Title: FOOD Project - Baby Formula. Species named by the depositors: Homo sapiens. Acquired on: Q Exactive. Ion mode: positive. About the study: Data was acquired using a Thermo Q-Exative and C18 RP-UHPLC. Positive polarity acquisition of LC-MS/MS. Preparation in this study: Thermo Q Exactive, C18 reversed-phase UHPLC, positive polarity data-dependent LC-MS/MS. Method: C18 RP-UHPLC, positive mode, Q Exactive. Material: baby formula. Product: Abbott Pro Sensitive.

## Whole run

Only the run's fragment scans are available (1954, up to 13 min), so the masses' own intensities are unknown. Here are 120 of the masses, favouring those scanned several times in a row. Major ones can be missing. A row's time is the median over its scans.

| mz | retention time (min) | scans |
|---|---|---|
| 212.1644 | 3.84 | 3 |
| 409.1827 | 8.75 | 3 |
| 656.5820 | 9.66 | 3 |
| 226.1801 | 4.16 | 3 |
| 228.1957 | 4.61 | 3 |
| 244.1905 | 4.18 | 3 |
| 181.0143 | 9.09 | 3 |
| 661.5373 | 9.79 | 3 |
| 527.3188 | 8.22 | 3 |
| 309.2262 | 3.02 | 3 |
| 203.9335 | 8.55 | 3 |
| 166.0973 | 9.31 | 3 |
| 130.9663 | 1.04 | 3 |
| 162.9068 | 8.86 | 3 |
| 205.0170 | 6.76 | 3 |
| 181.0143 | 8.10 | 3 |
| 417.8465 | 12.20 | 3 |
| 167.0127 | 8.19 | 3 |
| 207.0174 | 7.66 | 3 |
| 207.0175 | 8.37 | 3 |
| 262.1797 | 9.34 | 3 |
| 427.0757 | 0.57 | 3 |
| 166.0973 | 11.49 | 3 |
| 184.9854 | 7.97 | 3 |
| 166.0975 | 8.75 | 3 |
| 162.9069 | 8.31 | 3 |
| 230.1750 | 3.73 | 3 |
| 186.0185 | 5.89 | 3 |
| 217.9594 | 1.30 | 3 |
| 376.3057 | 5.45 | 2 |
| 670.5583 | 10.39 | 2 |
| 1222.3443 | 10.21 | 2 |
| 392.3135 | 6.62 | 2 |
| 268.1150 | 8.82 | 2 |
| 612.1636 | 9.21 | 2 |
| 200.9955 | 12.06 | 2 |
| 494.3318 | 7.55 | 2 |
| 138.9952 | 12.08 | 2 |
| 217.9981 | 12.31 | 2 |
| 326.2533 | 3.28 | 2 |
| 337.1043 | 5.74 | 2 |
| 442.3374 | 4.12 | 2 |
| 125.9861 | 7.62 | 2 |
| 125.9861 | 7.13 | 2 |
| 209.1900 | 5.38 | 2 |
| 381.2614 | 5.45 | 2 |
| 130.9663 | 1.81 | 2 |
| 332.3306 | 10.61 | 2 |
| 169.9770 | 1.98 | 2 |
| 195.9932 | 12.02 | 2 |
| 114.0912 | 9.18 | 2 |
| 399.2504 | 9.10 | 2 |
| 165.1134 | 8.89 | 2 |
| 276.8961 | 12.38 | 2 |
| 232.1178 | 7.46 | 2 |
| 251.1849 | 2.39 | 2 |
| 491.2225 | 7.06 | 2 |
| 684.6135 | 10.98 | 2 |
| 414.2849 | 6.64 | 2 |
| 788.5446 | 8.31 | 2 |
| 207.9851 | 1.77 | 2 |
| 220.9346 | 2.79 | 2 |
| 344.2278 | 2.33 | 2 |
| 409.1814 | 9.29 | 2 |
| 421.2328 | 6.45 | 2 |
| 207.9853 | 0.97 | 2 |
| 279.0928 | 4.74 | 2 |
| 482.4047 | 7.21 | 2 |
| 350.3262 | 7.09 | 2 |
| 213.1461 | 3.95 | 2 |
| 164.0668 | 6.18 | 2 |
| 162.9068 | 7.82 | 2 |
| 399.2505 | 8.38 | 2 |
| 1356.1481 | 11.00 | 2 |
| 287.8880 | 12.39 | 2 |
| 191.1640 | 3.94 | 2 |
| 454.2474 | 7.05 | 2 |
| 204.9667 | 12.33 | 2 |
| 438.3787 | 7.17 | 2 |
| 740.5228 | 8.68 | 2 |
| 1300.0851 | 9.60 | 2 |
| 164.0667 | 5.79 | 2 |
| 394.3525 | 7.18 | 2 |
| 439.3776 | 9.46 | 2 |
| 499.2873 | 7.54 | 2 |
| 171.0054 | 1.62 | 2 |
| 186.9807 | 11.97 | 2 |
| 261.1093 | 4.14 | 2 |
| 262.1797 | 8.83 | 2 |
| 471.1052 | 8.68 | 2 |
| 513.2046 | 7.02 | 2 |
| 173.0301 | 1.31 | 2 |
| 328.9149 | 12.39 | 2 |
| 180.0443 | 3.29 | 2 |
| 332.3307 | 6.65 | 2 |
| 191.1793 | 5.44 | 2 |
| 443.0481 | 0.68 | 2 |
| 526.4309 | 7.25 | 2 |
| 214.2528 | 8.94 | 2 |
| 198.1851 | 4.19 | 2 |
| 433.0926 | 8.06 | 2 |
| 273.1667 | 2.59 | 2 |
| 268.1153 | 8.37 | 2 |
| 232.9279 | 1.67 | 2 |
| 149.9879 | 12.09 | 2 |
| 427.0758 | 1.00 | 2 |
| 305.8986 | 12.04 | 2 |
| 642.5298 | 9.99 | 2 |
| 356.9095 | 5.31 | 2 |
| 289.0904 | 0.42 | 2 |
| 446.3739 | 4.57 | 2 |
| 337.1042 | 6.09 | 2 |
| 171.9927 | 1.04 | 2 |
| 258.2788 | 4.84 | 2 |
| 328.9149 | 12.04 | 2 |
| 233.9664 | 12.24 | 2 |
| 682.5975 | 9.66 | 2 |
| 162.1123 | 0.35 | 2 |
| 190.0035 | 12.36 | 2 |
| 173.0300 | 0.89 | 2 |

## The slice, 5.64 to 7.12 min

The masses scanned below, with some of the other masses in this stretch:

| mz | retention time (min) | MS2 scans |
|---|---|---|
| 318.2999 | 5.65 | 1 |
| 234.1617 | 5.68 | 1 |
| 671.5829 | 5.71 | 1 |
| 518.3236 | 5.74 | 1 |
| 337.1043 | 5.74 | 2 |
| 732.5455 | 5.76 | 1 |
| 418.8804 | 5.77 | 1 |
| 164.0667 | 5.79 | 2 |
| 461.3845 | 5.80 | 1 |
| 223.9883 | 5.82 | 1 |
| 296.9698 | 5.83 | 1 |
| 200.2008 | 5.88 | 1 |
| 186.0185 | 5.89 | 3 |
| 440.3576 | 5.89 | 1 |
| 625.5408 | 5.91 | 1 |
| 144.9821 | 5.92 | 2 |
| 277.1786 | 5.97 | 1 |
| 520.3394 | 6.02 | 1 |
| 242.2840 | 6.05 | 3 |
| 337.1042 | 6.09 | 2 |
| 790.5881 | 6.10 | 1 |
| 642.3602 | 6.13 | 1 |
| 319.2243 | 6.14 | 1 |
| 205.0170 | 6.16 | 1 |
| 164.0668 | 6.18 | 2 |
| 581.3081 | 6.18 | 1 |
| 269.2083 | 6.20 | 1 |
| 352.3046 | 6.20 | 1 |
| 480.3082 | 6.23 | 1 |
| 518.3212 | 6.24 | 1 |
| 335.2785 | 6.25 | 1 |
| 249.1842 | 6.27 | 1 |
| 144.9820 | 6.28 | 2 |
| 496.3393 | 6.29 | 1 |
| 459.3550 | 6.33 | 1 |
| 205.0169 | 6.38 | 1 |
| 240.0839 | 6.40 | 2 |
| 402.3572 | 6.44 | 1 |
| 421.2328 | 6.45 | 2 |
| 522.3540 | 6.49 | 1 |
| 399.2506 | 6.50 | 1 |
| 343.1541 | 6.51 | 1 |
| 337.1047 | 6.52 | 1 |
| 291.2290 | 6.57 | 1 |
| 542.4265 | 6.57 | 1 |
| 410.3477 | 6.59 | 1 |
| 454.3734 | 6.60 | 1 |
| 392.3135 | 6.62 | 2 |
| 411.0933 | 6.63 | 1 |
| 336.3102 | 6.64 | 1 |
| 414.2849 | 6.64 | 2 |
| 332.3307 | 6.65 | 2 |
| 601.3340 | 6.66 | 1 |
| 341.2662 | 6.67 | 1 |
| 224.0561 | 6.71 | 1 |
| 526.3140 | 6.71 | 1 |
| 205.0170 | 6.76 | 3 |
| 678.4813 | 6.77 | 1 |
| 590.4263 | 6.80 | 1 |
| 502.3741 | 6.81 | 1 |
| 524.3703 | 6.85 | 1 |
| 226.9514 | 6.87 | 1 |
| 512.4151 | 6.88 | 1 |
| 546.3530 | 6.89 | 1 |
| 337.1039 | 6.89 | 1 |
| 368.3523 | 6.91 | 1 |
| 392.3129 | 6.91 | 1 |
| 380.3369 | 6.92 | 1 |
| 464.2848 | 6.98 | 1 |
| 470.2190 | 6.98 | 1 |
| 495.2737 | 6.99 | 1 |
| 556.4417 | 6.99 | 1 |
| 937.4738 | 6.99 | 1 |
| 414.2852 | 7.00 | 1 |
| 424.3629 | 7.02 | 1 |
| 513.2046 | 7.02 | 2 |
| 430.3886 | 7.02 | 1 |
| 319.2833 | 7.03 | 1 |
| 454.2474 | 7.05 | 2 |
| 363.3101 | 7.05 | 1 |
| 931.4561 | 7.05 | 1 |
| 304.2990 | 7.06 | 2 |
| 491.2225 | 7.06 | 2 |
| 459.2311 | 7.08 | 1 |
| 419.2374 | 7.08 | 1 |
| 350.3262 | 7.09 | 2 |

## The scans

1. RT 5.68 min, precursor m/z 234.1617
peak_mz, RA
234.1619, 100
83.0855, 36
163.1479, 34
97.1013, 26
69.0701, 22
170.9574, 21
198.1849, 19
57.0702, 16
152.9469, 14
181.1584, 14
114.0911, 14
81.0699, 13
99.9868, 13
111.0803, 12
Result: Ion formula probably C12H25ClNO+.
Ranked candidates for C12H24ClNO [M+H]+:
- 12-chlorododecanamide, NC(=O)CCCCCCCCCCCCl: 37%
- something else: 63%
Peak formulas, by exact mass:
- 57.0702 = C4H9+
- 69.0701 = C5H9+
- 81.0699 = C6H9+
- 83.0855 = C6H11+
- 97.1013 = C7H13+
- 111.0803 = C7H11O+
- 114.0911 = C6H12NO+
- 198.1849 = C12H24NO+
- 234.1619 = C12H25ClNO+ (precursor)

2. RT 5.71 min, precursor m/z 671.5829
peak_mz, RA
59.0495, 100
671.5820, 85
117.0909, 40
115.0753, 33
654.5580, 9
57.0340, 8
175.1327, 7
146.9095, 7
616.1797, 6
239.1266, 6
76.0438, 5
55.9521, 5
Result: Ranked ion formulas (unconfirmed): C40H79O7+, score 0.77. The first would be C40H78O7 as [M+H]+. Assuming C40H79O7+: fragment formulas: 239.1266 C13H19O4+, 175.1327 C9H19O3+, 117.0909 C6H13O2+, 115.0753 C6H11O2+, 59.0495 C3H7O+, 57.0340 C3H5O+.

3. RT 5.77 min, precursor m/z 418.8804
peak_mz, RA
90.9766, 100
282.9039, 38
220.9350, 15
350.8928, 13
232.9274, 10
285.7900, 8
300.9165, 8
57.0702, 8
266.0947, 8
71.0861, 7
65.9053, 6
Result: Likely inorganic or metal-containing ion.

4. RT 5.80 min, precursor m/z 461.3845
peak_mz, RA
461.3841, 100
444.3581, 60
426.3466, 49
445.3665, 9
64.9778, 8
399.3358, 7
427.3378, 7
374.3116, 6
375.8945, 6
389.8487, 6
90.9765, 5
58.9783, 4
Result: Ion formula probably C27H49N4O2+.
Peak formulas, by exact mass:
- 399.3358 = C26H43N2O+
- 426.3466 = C27H44N3O+
- 444.3581 = C27H46N3O2+
- 445.3665 = C27H47N3O2+•
- 461.3841 = C27H49N4O2+ (precursor)

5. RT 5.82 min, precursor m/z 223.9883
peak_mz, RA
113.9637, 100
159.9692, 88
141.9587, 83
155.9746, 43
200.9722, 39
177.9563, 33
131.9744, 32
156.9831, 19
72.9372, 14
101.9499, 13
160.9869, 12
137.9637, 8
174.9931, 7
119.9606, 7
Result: Likely inorganic or metal-containing ion.

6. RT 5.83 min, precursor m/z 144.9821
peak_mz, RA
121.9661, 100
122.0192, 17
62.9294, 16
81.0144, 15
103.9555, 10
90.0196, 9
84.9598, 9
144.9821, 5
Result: Likely inorganic or metal-containing ion.

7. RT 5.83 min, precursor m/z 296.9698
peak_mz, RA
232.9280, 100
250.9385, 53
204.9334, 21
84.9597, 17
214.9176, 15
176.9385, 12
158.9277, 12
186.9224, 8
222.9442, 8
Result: Likely inorganic or metal-containing ion.

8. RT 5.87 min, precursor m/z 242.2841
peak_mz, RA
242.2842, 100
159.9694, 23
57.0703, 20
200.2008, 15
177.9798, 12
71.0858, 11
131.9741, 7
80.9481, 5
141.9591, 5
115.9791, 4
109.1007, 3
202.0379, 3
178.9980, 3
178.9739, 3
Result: Ion formula C16H36N+; adduct and structure open.

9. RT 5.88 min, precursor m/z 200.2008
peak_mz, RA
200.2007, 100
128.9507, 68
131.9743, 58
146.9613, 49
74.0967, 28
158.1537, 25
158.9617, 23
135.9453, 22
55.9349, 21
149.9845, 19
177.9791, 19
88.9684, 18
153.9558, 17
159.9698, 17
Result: Ion formula probably C12H26NO+. This spectrum alone may not be enough to confirm it. Much of the strong signal is not assigned to this ion.

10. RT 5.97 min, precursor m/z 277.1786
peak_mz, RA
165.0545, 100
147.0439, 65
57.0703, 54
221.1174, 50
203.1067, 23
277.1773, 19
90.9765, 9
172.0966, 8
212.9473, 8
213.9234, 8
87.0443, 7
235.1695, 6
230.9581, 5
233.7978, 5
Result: [M+H]+ of C17H24O3, probably 3,5-Di-tert-butyl-4-hydroxycinnamic acid, (E)-, CC(C)(C)c1cc(C=CC(=O)O)cc(C(C)(C)C)c1O. Likely class: Cinnamic acids and derivatives.
Ranked candidates for C17H24O3 [M+H]+:
- 3,5-Di-tert-butyl-4-hydroxycinnamic acid, (E)-, CC(C)(C)c1cc(C=CC(=O)O)cc(C(C)(C)C)c1O: 70%
- 6,8-ditert-butyl-2-hydroxy-2,3-dihydrochromen-4-one, CC(C)(C)c1cc2c(c(C(C)(C)C)c1)OC(O)CC2=O: 4%
- something else: 26%
Peak formulas, by exact mass:
- 57.0703 = C4H9+ from *C(C)(C)C
- 87.0443 = C4H7O2+
- 147.0439 = C9H7O2+ coumaroyl acylium
- 165.0545 = C9H9O3+
- 203.1067 = C13H15O2+
- 221.1174 = C13H17O3+ from *c1cc(C=CC(=O)O)cc(C(C)(C)C)c1O
- 235.1695 = C15H23O2+
- 277.1773 = C17H25O3+ (precursor)

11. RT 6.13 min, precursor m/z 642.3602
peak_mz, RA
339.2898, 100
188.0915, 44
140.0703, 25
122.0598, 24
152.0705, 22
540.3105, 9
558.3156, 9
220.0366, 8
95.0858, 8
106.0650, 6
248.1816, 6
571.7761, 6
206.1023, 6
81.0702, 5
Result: Fragments with one fitting formula: 152.0705 C8H10NO2+, 106.0650 C7H8N+, 95.0858 C7H11+, 81.0702 C6H9+.

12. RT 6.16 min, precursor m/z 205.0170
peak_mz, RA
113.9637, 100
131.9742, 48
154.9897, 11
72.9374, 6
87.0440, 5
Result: Likely inorganic or metal-containing ion.

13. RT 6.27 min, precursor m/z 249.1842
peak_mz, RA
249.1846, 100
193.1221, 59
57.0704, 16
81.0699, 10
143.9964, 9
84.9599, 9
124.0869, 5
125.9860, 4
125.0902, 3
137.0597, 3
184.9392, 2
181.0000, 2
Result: [M+H]+ of C16H24O2; best candidate, uncertain: 3',5'-Bis(tert-butyl)-4'-hydroxyacetophenone, CC(=O)c1cc(C(C)(C)C)c(O)c(C(C)(C)C)c1.
Ranked candidates for C16H24O2 [M+H]+:
- 3',5'-Bis(tert-butyl)-4'-hydroxyacetophenone, CC(=O)c1cc(C(C)(C)C)c(O)c(C(C)(C)C)c1: 60%
- something else: 40%
Peak formulas, by exact mass:
- 57.0704 = C4H9+
- 81.0699 = C6H9+
- 137.0597 = C8H9O2+
- 193.1221 = C12H17O2+
- 249.1846 = C16H25O2+ (precursor)

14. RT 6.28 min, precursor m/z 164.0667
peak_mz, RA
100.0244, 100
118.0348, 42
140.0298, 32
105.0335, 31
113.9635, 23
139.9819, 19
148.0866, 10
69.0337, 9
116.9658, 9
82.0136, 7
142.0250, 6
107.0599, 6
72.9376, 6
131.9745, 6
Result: Fragments with one fitting formula: 69.0337 C4H5O+.

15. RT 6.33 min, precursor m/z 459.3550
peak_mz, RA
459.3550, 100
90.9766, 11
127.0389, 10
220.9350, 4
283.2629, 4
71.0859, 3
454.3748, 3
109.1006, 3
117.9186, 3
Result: Fragments with one fitting formula: 127.0389 C6H7O3+, 109.1006 C8H13+, 71.0859 C5H11+.

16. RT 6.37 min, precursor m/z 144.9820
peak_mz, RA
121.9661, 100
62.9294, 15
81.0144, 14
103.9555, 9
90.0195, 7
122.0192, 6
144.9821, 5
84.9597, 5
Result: Likely inorganic or metal-containing ion.

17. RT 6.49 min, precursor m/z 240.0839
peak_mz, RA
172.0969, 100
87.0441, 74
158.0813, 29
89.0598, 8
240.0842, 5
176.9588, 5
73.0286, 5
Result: Fragments with one fitting formula: 172.0969 C8H14NO3+, 158.0813 C7H12NO3+, 89.0598 C4H9O2+, 87.0441 C4H7O2+. Ranked ion formulas (unconfirmed): C9H15NNaO5+, score 0.21.

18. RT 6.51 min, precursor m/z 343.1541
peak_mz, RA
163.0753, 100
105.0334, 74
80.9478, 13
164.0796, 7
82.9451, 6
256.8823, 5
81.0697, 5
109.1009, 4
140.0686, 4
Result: [M+H]+ of C20H22O5; best candidate, uncertain: Di(propylene glycol) dibenzoate, CC(COCC(C)OC(=O)c1ccccc1)OC(=O)c1ccccc1. Likely class: Benzene and substituted derivatives.
Ranked candidates for C20H22O5 [M+H]+:
- Di(propylene glycol) dibenzoate, CC(COCC(C)OC(=O)c1ccccc1)OC(=O)c1ccccc1: 59%
- 2-(2-benzoyloxypropoxy)propyl benzoate, CC(COC(=O)c1ccccc1)OCC(C)OC(=O)c1ccccc1: 11%
- 3-(3-benzoyloxypropoxy)propyl benzoate, O=C(OCCCOCCCOC(=O)c1ccccc1)c1ccccc1: 10%
- 2-(1-benzoyloxypropan-2-yloxy)propyl benzoate, CC(COC(=O)c1ccccc1)OC(C)COC(=O)c1ccccc1: 9%
- something else: 11%
Peak formulas, by exact mass:
- 81.0697 = C6H9+
- 105.0334 = C7H5O+
- 109.1009 = C8H13+
- 163.0753 = C10H11O2+

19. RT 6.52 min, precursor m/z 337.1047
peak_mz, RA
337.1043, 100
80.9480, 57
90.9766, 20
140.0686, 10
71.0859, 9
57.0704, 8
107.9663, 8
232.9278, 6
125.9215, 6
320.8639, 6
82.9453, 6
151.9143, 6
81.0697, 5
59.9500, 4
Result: Fragments with one fitting formula: 81.0697 C6H9+, 71.0859 C5H11+, 57.0704 C4H9+.

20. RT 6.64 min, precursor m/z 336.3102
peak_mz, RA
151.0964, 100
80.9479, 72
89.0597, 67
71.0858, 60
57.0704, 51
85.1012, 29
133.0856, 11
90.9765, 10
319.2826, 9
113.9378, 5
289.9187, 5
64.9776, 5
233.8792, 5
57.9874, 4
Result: [M+NH4]+ of C18H38O4; probably Triethylene Glycol Monododecyl Ether, CCCCCCCCCCCCOCCOCCOCCO or a near isomer. Likely class: Organooxygen compounds.
Peak formulas, by exact mass:
- 57.0704 = C4H9+
- 71.0858 = C5H11+
- 85.1012 = C6H13+
- 151.0964 = C6H15O4+

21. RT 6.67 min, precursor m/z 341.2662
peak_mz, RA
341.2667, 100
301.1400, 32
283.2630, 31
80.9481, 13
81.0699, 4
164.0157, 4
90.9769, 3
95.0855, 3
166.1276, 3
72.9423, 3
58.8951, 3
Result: Comes out with scan 20, and the two masses fit one molecule, C18H38O4, as [M+NH4]+ there and [M+Na]+ here. The ion is then C18H38NaO4+.

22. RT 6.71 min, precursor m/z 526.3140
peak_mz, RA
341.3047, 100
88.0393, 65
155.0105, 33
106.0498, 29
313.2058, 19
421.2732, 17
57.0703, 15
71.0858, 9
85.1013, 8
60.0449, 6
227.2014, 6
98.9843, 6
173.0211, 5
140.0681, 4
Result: Tentatively the lipid LPS 18:0 (C24H48NO9P, [M+H]+).
Peak formulas, by exact mass:
- 57.0703 = C4H9+
- 60.0449 = C2H6NO+
- 71.0858 = C5H11+
- 85.1013 = C6H13+
- 88.0393 = C3H6NO2+
- 98.9843 = H4O4P+
- 106.0498 = C3H8NO3+
- 155.0105 = C3H8O5P+
- 173.0211 = C3H10O6P+
- 227.2014 = C14H27O2+
- 341.3047 = C21H41O3+
- 421.2732 = C21H42O6P+

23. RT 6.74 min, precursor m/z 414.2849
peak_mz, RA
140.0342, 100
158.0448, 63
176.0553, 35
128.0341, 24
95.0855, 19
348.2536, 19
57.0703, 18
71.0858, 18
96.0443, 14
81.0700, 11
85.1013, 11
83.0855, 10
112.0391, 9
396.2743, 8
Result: Ion C22H40NO6+, likely [M+H]+ of C22H39NO6; structure open.
Peak formulas, by exact mass:
- 57.0703 = C4H9+
- 71.0858 = C5H11+
- 81.0700 = C6H9+
- 83.0855 = C6H11+
- 85.1013 = C6H13+
- 95.0855 = C7H11+
- 96.0443 = C5H6NO+
- 112.0391 = C5H6NO2+
- 128.0341 = C5H6NO3+
- 140.0342 = C6H6NO3+
- 158.0448 = C6H8NO4+
- 176.0553 = C6H10NO5+
- 348.2536 = C21H34NO3+
- 396.2743 = C22H38NO5+

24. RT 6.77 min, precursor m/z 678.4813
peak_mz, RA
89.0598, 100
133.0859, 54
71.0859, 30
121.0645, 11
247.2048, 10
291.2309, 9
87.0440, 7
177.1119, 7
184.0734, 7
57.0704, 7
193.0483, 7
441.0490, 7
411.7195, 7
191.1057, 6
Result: Ion C35H68NO11+, likely [M+NH4]+ of C35H64O11; structure open. Likely class: Phenol ethers.
Ranked candidates for C35H64O11 [M+NH4]+:
- CCCCCCCCCc1ccc(OCCOCCOCCOCCOCCOCCOCCOCCOCCOCCO)cc1: 29%
- CCCCCCC(C)(C)c1ccc(OCCOCCOCCOCCOCCOCCOCCOCCOCCOCCO)cc1: 14%
- CC(C)C(C)CC(C)(C)c1ccc(OCCOCCOCCOCCOCCOCCOCCOCCOCCOCCO)cc1: 6%
- CC(C)CCCCCCc1ccc(OCCOCCOCCOCCOCCOCCOCCOCCOCCOCCO)cc1: 3%
- something else: 48%
Peak formulas, by exact mass:
- 57.0704 = C4H9+
- 71.0859 = C5H11+
- 87.0440 = C4H7O2+
- 89.0598 = C4H9O2+
- 121.0645 = C8H9O+
- 133.0859 = C6H13O3+
- 177.1119 = C8H17O4+
- 191.1057 = C12H15O2+
- 247.2048 = C17H27O+
- 291.2309 = C19H31O2+

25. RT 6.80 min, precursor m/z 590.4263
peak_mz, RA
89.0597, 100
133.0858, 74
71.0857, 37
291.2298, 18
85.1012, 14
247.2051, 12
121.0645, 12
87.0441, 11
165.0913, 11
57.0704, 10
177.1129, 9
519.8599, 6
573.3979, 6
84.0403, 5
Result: Tentatively CCCCCCCCCc1ccc(OCCOCCOCCOCCOCCOCCOCCOCCO)cc1 or a related isomer (C31H56O9, [M+NH4]+). Likely class: Phenol ethers.
Ranked candidates for C31H56O9 [M+NH4]+:
- CCCCCCCCCc1ccc(OCCOCCOCCOCCOCCOCCOCCOCCO)cc1: 42%
- CCCCCCC(C)(C)c1ccc(OCCOCCOCCOCCOCCOCCOCCOCCO)cc1: 7%
- CCC(C)CCC(CC)c1ccc(OCCOCCOCCOCCOCCOCCOCCOCCO)cc1: 3%
- something else: 48%
Peak formulas, by exact mass:
- 57.0704 = C4H9+
- 71.0857 = C5H11+
- 85.1012 = C6H13+
- 87.0441 = C4H7O2+
- 121.0645 = C8H9O+
- 165.0913 = C10H13O2+
- 247.2051 = C17H27O+
- 573.3979 = C31H57O9+

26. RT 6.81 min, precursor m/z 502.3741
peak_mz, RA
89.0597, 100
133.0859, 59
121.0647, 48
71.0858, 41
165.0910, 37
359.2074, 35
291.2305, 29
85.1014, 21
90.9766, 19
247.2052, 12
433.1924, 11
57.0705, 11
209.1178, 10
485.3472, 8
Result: Tentatively CCCCCCCCCc1ccc(OCCOCCOCCOCCOCCOCCO)cc1 or a related isomer (C27H48O7, [M+NH4]+). Likely class: Phenol ethers.
Ranked candidates for C27H48O7 [M+NH4]+:
- CCCCCCCCCc1ccc(OCCOCCOCCOCCOCCOCCO)cc1: 41%
- CCCCCCC(C)(C)c1ccc(OCCOCCOCCOCCOCCOCCO)cc1: 15%
- CCCCCCCCCc1ccccc1OCCOCCOCCOCCOCCOCCO: 5%
- something else: 39%
Peak formulas, by exact mass:
- 57.0705 = C4H9+
- 71.0858 = C5H11+
- 85.1014 = C6H13+
- 121.0647 = C8H9O+
- 165.0910 = C10H13O2+
- 209.1178 = C12H17O3+
- 247.2052 = C17H27O+
- 359.2074 = C18H31O7+
- 485.3472 = C27H49O7+

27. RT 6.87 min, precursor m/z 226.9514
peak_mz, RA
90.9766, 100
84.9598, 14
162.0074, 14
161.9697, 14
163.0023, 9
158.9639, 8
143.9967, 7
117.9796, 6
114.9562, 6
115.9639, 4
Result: Likely salt cluster ion.

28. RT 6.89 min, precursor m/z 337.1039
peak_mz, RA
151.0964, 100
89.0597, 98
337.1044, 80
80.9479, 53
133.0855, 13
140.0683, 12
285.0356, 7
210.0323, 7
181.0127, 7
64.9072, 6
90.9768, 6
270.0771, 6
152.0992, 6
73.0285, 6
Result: Fragments with one fitting formula: 89.0597 C4H9O2+, 73.0285 C3H5O2+. Often a marker: 89.0597 (polyethylene glycol unit); isomers are possible.

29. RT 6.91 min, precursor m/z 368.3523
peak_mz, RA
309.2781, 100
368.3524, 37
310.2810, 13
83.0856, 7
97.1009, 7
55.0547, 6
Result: Tentatively the lipid FA 18:1 ester of choline (C23H46NO2, [M]+).
Peak formulas, by exact mass:
- 55.0547 = C4H7+
- 83.0856 = C6H11+
- 97.1009 = C7H13+
- 309.2781 = C20H37O2+
- 368.3524 = C23H46NO2+ (precursor)

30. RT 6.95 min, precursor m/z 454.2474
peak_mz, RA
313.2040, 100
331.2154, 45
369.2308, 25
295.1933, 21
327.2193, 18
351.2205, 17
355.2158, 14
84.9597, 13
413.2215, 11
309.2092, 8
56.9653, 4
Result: Unknown.

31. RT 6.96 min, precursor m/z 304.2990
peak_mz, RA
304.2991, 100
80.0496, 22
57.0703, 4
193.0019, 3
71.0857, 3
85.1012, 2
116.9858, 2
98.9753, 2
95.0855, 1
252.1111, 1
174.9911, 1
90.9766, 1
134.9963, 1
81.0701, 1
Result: [M]+ of C21H38N; probably Cetylpyridinium, CCCCCCCCCCCCCCCC[n+]1ccccc1 or a near isomer. Likely class: Pyridines and derivatives. A better scan would help confirm this.
Peak formulas, by exact mass:
- 57.0703 = C4H9+
- 71.0857 = C5H11+
- 80.0496 = C5H6N+
- 81.0701 = C6H9+
- 85.1012 = C6H13+
- 95.0855 = C7H11+
- 304.2991 = C21H38N+ (precursor)

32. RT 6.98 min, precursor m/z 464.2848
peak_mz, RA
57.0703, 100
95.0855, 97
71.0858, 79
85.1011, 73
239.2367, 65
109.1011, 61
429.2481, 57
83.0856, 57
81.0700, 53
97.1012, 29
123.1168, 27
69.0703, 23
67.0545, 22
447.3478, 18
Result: Ion formula probably C22H42NO9+.
Ranked candidates for C22H38O9 [M+NH4]+:
- 1-hexadecanoyloxy-2-hydroxypropane-1,2,3-tricarboxylic acid, CCCCCCCCCCCCCCCC(=O)OC(C(=O)O)C(O)(CC(=O)O)C(=O)O (in silico): 9%
- CC(C)CCCCCCCCCCCCC(=O)OC(C(=O)O)C(O)(CC(=O)O)C(=O)O: 3%
- something else: 88%
Peak formulas, by exact mass:
- 57.0703 = C4H9+
- 67.0545 = C5H7+
- 69.0703 = C5H9+
- 71.0858 = C5H11+
- 81.0700 = C6H9+
- 83.0856 = C6H11+
- 85.1011 = C6H13+
- 95.0855 = C7H11+
- 97.1012 = C7H13+
- 109.1011 = C8H13+
- 123.1168 = C9H15+
- 239.2367 = C16H31O+
- 429.2481 = C22H37O8+

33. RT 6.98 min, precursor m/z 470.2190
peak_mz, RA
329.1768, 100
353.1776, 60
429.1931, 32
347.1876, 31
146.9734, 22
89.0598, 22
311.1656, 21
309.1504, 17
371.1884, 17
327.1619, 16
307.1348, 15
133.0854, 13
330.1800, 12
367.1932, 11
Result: Fragments with one fitting formula: 89.0598 C4H9O2+. Often a marker: 89.0598 (polyethylene glycol unit); isomers are possible.

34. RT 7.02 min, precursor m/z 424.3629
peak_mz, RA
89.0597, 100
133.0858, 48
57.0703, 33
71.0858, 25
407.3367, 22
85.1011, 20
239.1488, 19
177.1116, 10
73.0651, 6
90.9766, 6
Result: Tentatively Laureth-5, CCCCCCCCCCCCOCCOCCOCCOCCOCCO or a related isomer (C22H46O6, [M+NH4]+). Likely class: Organooxygen compounds.
Peak formulas, by exact mass:
- 57.0703 = C4H9+
- 71.0858 = C5H11+
- 73.0651 = C4H9O+
- 85.1011 = C6H13+
- 239.1488 = C10H23O6+
- 407.3367 = C22H47O6+

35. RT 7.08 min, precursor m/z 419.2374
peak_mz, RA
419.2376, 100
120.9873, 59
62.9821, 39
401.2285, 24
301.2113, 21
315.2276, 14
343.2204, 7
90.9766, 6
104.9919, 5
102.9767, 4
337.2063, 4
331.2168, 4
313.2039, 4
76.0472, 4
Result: Precursor loses H2O to 401.2285.

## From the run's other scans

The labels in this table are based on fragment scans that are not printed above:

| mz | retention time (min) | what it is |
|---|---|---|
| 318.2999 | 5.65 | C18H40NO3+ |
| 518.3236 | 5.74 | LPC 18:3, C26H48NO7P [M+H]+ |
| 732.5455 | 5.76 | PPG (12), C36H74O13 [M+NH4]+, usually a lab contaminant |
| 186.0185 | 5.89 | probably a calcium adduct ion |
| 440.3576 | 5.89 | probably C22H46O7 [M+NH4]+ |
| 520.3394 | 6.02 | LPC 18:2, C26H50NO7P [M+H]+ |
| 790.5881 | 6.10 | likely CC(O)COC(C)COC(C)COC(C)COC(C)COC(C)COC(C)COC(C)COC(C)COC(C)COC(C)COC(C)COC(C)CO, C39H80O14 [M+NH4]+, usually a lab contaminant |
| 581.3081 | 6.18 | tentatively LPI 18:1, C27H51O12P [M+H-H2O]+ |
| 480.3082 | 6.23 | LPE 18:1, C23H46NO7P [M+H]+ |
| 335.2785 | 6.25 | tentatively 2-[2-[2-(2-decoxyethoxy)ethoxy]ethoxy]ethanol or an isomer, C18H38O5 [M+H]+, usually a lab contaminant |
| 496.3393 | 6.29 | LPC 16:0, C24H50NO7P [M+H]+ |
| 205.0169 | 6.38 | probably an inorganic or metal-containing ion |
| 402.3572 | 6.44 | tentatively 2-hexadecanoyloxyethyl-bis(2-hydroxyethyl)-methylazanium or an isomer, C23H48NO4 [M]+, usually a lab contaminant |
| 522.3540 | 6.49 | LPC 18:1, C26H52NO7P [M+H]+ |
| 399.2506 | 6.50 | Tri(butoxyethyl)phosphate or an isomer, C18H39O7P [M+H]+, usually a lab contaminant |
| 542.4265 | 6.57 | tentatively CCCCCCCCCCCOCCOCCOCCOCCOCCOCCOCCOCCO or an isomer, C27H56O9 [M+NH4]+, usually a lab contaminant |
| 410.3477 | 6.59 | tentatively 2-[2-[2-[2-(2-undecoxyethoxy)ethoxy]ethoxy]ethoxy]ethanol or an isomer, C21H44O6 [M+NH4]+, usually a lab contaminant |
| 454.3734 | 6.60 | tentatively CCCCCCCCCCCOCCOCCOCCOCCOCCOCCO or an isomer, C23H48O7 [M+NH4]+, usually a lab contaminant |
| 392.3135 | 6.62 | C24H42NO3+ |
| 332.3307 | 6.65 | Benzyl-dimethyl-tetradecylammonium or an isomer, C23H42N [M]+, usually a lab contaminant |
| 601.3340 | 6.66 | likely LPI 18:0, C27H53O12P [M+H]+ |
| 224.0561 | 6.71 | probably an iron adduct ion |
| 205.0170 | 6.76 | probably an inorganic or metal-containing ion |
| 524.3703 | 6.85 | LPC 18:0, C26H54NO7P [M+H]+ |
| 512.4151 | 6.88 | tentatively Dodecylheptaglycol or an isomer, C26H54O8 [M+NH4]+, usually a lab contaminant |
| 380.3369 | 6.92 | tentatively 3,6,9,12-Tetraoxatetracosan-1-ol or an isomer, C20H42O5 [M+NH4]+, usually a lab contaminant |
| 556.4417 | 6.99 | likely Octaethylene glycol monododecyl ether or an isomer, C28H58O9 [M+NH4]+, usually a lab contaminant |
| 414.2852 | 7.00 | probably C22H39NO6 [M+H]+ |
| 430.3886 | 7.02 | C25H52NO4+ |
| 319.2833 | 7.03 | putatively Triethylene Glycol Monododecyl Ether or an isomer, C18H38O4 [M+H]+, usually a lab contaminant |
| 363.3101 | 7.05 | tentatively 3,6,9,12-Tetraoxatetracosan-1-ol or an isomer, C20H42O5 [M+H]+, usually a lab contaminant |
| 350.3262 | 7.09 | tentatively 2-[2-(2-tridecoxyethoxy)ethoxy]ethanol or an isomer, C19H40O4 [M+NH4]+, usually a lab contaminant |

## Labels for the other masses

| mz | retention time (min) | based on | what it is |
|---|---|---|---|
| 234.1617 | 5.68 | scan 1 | tentatively C12H25ClNO+ |
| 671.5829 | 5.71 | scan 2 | unassigned |
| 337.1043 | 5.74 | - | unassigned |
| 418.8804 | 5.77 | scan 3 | probably an inorganic or metal-containing ion |
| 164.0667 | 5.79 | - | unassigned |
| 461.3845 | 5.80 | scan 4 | tentatively C27H49N4O2+ |
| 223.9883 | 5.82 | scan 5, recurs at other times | probably an inorganic or metal-containing ion (perhaps background, or a peak's tail) |
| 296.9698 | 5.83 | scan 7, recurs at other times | probably an inorganic or metal-containing ion (perhaps background, or a peak's tail) |
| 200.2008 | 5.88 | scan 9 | tentatively C12H26NO+ (the spectrum may be mixed) |
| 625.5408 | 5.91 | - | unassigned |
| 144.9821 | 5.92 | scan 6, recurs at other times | probably an inorganic or metal-containing ion (perhaps background, or a peak's tail) |
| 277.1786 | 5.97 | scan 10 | likely 3,5-Di-tert-butyl-4-hydroxycinnamic acid, (E)-, C17H24O3 [M+H]+, usually a lab contaminant |
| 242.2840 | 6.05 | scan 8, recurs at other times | probably C16H36N+ (perhaps background, or a peak's tail) |
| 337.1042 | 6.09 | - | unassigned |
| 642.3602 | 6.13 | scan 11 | unassigned |
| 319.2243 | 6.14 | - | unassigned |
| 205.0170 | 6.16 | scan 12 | probably an inorganic or metal-containing ion |
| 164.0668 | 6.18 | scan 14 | unassigned |
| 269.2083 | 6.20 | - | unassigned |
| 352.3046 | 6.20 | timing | probably [M+NH4]+ of the molecule that gives 335.2785 (C18H38O5), usually a lab contaminant |
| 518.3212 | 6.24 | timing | probably [M+Na]+ of the molecule that gives 496.3393 (LPC 16:0) |
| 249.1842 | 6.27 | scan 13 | tentatively 3',5'-Bis(tert-butyl)-4'-hydroxyacetophenone, C16H24O2 [M+H]+, usually a lab contaminant |
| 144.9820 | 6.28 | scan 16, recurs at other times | probably an inorganic or metal-containing ion (perhaps background, or a peak's tail) |
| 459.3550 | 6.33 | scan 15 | unassigned |
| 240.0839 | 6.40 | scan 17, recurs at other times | unassigned (perhaps background, or a peak's tail) |
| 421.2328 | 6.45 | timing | probably [M+Na]+ of the molecule that gives 399.2506 (Tri(butoxyethyl)phosphate or an isomer), usually a lab contaminant |
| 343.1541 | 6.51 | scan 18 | tentatively Di(propylene glycol) dibenzoate, C20H22O5 [M+H]+, usually a lab contaminant |
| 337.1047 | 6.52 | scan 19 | unassigned |
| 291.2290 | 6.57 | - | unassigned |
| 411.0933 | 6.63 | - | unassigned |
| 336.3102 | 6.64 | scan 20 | likely Triethylene Glycol Monododecyl Ether or an isomer, C18H38O4 [M+NH4]+, usually a lab contaminant |
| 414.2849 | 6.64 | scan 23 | probably C22H39NO6 [M+H]+ |
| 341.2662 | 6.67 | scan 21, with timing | probably [M+Na]+ of the molecule that gives 336.3102 (likely Triethylene Glycol Monododecyl Ether or an isomer), usually a lab contaminant |
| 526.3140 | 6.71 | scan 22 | tentatively LPS 18:0, C24H48NO9P [M+H]+ |
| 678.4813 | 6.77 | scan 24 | probably C35H64O11 [M+NH4]+ |
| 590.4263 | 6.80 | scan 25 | tentatively CCCCCCCCCc1ccc(OCCOCCOCCOCCOCCOCCOCCOCCO)cc1 or an isomer, C31H56O9 [M+NH4]+, usually a lab contaminant |
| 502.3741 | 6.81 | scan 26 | tentatively CCCCCCCCCc1ccc(OCCOCCOCCOCCOCCOCCO)cc1 or an isomer, C27H48O7 [M+NH4]+, usually a lab contaminant |
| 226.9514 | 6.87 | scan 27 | probably a salt cluster ion |
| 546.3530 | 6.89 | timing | probably [M+Na]+ of the molecule that gives 524.3703 (LPC 18:0) |
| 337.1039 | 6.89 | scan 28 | unassigned |
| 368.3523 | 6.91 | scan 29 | tentatively FA 18:1 ester of choline, C23H46NO2 [M]+ |
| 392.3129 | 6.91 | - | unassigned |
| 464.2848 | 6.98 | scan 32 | tentatively C22H42NO9+ |
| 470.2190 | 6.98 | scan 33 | unassigned |
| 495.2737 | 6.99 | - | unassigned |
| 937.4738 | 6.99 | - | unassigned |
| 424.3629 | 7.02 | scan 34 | tentatively Laureth-5 or an isomer, C22H46O6 [M+NH4]+, usually a lab contaminant |
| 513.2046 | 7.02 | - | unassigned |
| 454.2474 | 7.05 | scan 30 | unassigned |
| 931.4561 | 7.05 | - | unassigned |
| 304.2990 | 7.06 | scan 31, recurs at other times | likely Cetylpyridinium or an isomer, C21H38N [M]+, usually a lab contaminant (perhaps background, or a peak's tail) |
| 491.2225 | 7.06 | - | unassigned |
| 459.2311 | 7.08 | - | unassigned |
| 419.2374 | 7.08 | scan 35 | unassigned |

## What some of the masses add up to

- At 6.25 min, 2 masses probably come from one molecule, tentatively 2-[2-[2-(2-decoxyethoxy)ethoxy]ethoxy]ethanol or an isomer (C18H38O5), usually a lab contaminant: 335.2785 [M+H]+ and 352.3046 [M+NH4]+.
- At 6.29 min, 2 masses probably come from one molecule, LPC 16:0 (C24H50NO7P): 496.3393 [M+H]+ and 518.3212 [M+Na]+.
- At 6.50 min, 2 masses probably come from one molecule, Tri(butoxyethyl)phosphate or an isomer (C18H39O7P), usually a lab contaminant: 399.2506 [M+H]+ and 421.2328 [M+Na]+.
- At 6.64 min, 2 masses probably come from one molecule, likely Triethylene Glycol Monododecyl Ether or an isomer (C18H38O4), usually a lab contaminant: 336.3102 [M+NH4]+ and 341.2662 [M+Na]+.
- At 6.85 min, 2 masses probably come from one molecule, LPC 18:0 (C26H54NO7P): 524.3703 [M+H]+ and 546.3530 [M+Na]+.